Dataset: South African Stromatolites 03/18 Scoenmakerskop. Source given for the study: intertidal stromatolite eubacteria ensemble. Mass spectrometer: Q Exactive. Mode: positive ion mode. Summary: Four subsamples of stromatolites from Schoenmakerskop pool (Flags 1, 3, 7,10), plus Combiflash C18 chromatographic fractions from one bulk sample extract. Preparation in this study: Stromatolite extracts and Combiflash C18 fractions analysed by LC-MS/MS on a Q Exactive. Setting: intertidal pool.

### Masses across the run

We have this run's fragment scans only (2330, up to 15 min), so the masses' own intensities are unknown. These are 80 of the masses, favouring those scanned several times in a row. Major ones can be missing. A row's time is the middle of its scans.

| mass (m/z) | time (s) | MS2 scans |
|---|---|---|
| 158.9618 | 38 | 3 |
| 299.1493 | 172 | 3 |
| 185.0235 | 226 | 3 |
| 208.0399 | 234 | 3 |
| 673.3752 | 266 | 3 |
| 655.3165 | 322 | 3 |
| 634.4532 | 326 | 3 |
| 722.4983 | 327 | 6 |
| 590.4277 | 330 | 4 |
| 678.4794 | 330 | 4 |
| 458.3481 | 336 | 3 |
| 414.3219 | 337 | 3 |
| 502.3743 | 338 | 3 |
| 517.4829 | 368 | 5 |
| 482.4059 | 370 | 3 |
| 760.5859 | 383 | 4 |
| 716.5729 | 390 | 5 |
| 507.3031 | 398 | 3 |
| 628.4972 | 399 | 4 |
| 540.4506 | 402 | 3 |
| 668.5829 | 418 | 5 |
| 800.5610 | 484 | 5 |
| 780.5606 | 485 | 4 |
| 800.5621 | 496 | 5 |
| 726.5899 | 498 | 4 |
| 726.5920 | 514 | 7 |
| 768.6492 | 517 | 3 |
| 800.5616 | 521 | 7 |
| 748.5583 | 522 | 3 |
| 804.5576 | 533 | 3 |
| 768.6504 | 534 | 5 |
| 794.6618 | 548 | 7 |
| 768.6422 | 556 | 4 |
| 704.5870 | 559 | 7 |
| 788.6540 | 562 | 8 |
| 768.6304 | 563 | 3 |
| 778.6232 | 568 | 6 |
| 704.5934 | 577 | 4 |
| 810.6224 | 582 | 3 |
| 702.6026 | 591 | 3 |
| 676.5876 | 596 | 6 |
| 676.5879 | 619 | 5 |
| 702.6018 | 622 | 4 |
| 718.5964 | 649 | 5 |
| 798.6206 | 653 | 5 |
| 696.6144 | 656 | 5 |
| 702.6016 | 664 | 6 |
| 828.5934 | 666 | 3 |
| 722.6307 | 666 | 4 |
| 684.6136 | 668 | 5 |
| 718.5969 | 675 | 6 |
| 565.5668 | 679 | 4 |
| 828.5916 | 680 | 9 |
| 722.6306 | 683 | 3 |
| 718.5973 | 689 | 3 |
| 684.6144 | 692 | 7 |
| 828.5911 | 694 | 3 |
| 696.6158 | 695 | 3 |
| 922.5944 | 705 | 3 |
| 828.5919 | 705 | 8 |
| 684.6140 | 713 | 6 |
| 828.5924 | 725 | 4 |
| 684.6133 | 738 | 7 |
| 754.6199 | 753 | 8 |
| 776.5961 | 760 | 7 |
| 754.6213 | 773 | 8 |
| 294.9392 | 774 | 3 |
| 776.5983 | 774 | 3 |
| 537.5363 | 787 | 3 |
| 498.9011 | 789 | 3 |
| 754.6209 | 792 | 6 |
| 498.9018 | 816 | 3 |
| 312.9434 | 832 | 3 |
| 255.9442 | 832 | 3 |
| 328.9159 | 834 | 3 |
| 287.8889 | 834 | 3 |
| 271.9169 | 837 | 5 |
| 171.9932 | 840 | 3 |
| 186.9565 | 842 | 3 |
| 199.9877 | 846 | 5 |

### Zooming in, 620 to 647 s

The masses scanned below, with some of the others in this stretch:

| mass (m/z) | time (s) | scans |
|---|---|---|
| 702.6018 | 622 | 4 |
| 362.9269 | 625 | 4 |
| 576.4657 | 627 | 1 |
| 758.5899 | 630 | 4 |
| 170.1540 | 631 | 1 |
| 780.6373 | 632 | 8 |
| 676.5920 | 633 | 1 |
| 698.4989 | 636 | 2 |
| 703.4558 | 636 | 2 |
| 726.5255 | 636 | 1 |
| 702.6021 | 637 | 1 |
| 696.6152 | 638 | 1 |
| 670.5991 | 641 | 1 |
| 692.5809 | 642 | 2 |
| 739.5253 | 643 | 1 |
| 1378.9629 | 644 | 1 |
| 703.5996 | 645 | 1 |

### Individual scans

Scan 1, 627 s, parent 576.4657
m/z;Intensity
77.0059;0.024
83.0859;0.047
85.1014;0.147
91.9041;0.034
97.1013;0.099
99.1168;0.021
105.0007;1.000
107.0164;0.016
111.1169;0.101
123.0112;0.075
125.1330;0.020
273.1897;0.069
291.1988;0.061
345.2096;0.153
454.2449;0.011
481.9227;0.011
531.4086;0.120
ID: Ion C32H66NO5S+, likely [M+NH4]+ of C32H62O5S; structure open. Confidence 0.95. Likely class: Carboxylic acids and derivatives.
Peaks:
83.0859 = C6H11+
85.1014 = C6H13+
97.1013 = C7H13+
105.0007 = C3H5O2S+
111.1169 = C8H15+
123.0112 = C3H7O3S+
273.1897 = C15H29O2S+
291.1988 = C15H31O3S+
531.4086 = C30H59O5S+

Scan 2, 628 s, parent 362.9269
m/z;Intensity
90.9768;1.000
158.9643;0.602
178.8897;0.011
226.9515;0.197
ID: Reads as salt cluster ion. Confidence 0.80.

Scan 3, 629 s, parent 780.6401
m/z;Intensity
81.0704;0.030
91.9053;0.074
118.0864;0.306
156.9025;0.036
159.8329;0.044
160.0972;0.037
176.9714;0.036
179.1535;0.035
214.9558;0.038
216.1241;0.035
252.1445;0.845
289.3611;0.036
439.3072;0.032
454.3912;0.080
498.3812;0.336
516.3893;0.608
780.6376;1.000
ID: Tentative composition C46H86NO8+. Confidence 0.62.
Peaks:
118.0864 = C5H12NO2+
160.0972 = C7H14NO3+
216.1241 = C10H18NO4+
252.1445 = C10H22NO6+
454.3912 = C27H52NO4+
498.3812 = C28H52NO6+
516.3893 = C28H54NO7+
780.6376 = C46H86NO8+ (precursor)

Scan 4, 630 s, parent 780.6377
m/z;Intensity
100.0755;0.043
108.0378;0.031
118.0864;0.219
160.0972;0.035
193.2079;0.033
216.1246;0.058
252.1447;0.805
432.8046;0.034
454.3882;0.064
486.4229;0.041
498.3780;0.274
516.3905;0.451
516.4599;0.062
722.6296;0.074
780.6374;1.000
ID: Tentative composition C46H86NO8+. Confidence 0.62.
Peaks:
100.0755 = C5H10NO+
118.0864 = C5H12NO2+
160.0972 = C7H14NO3+
252.1447 = C10H22NO6+
454.3882 = C27H52NO4+
498.3780 = C28H52NO6+
516.3905 = C28H54NO7+
722.6296 = C44H84NO6+
780.6374 = C46H86NO8+ (precursor)

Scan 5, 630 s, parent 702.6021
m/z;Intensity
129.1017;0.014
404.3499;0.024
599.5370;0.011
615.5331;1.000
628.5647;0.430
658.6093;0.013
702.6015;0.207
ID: Candidate ion formulas, none certain: C44H80NO5+ 0.20.

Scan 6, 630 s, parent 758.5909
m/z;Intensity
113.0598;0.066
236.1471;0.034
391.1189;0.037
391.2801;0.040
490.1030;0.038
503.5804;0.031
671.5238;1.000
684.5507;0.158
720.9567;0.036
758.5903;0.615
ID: Tentative composition C46H80NO7+. A better scan would help confirm this. Confidence 0.72.
Peaks:
113.0598 = C6H9O2+
671.5238 = C42H71O6+
758.5903 = C46H80NO7+ (precursor)

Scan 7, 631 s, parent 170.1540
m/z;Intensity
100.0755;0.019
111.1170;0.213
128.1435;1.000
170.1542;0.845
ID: Ion C10H20NO+, likely [M+H]+ of C10H19NO; structure open. Confidence 0.92.
Peaks:
111.1170 = C8H15+
128.1435 = C8H18N+
170.1542 = C10H20NO+ (precursor)

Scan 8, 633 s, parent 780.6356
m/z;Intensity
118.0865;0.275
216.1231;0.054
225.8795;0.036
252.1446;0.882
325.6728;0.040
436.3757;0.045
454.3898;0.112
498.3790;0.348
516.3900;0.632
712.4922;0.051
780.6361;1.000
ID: Tentative composition C46H86NO8+. Confidence 0.62.
Peaks:
118.0865 = C5H12NO2+
216.1231 = C10H18NO4+
252.1446 = C10H22NO6+
454.3898 = C27H52NO4+
498.3790 = C28H52NO6+
516.3900 = C28H54NO7+
780.6361 = C46H86NO8+ (precursor)

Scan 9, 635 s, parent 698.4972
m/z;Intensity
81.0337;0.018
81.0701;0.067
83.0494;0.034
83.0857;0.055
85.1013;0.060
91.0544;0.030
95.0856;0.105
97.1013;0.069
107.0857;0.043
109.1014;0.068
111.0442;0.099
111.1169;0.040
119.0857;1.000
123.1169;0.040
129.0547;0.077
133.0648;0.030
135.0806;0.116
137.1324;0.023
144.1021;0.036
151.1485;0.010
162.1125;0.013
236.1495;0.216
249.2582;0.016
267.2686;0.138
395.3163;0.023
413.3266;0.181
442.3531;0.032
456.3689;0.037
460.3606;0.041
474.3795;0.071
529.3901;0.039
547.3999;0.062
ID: [M+H]+ of DGTS 32:7, C42H67NO7 (rule-based lipid annotation). Sum composition; the individual chains are not resolved.
Peaks:
81.0701 = C6H9+
83.0857 = C6H11+
85.1013 = C6H13+
95.0856 = C7H11+
97.1013 = C7H13+
107.0857 = C8H11+
109.1014 = C8H13+
111.0442 = C6H7O2+
111.1169 = C8H15+
119.0857 = C9H11+
123.1169 = C9H15+
129.0547 = C6H9O3+
135.0806 = C9H11O+
236.1495 = C10H22NO5+
267.2686 = C18H35O+
413.3266 = C24H45O5+
474.3795 = C26H52NO6+
547.3999 = C33H55O6+

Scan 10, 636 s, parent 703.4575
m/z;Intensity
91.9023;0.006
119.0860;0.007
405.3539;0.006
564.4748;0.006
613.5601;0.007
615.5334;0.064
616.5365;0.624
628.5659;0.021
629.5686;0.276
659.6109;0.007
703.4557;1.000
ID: Tentative composition C42H64NaO7+. Another ion of the same compound would help confirm this.

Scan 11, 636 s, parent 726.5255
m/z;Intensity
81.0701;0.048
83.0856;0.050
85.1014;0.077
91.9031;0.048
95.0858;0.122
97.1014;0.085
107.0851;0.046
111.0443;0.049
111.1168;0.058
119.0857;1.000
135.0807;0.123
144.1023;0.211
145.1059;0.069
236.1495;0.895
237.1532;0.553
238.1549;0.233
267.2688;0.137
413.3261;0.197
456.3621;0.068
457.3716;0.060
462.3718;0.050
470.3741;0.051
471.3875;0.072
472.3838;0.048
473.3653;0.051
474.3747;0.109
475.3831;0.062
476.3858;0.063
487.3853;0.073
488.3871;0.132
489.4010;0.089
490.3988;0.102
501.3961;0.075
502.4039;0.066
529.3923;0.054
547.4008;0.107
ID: By mass alone: 144.1023 C7H14NO2+, 135.0807 C9H11O+, 119.0857 C9H11+, 111.1168 C8H15+, 97.1014 C7H13+, 95.0858 C7H11+, 85.1014 C6H13+.

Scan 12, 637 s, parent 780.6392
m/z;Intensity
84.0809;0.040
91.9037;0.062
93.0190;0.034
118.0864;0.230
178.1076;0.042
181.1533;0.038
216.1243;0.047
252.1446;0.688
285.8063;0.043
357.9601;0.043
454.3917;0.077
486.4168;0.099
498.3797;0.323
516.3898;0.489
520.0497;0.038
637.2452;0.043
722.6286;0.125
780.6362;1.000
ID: By mass alone: 118.0864 C5H12NO2+, 84.0809 C5H10N+.

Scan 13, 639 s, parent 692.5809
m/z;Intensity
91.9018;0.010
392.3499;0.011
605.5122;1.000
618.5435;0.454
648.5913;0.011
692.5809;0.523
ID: Tentative composition C40H79NNaO6+. Another ion of the same compound would help confirm this. Confidence 0.87.
Peaks:
605.5122 = C36H70NaO5+
618.5435 = C37H73NNaO4+
692.5809 = C40H79NNaO6+ (precursor)

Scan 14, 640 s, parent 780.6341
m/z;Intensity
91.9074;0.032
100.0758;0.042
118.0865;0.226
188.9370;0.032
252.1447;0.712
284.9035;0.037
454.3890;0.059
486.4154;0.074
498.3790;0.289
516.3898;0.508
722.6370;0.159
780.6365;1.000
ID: By mass alone: 118.0865 C5H12NO2+, 100.0758 C5H10NO+.

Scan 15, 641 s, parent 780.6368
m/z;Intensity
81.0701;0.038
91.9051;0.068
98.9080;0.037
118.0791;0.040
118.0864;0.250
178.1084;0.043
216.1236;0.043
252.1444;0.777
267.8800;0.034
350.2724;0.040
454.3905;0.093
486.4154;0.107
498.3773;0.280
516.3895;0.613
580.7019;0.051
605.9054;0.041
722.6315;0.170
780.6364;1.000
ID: Tentative composition C46H86NO8+. Confidence 0.62.
Peaks:
81.0701 = C6H9+
118.0864 = C5H12NO2+
178.1084 = C7H16NO4+
216.1236 = C10H18NO4+
252.1444 = C10H22NO6+
454.3905 = C27H52NO4+
486.4154 = C28H56NO5+
516.3895 = C28H54NO7+
722.6315 = C44H84NO6+
780.6364 = C46H86NO8+ (precursor)

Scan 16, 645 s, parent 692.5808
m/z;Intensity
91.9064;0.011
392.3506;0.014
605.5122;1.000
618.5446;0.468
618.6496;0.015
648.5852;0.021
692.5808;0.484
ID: Tentative composition C40H79NNaO6+. Another ion of the same compound would help confirm this. Confidence 0.87.
Peaks:
605.5122 = C36H70NaO5+
692.5808 = C40H79NNaO6+ (precursor)

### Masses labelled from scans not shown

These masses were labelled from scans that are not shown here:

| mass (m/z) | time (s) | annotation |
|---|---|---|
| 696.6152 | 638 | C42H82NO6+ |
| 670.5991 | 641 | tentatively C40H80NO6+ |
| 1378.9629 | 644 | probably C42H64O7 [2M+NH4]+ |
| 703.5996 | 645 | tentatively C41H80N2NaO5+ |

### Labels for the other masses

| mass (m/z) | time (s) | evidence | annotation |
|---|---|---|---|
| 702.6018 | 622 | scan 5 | unknown |
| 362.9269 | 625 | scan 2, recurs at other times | probably a salt cluster ion (perhaps background, or a peak's tail) |
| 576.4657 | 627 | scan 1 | probably C32H62O5S [M+NH4]+ |
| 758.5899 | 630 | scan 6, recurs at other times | tentatively C46H80NO7+ (perhaps background, or a peak's tail) |
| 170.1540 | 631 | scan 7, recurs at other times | probably C10H19NO [M+H]+ (perhaps background, or a peak's tail) |
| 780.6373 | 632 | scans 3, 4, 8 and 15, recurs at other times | tentatively C46H86NO8+ (perhaps background, or a peak's tail) |
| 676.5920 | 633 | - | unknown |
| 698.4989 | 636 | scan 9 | DGTS 32:7, C42H67NO7 [M+H]+ |
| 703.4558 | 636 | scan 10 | tentatively C42H64NaO7+ |
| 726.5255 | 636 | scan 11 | unknown |
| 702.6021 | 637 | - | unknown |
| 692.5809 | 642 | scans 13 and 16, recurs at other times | tentatively C40H79NNaO6+ (perhaps background, or a peak's tail) |
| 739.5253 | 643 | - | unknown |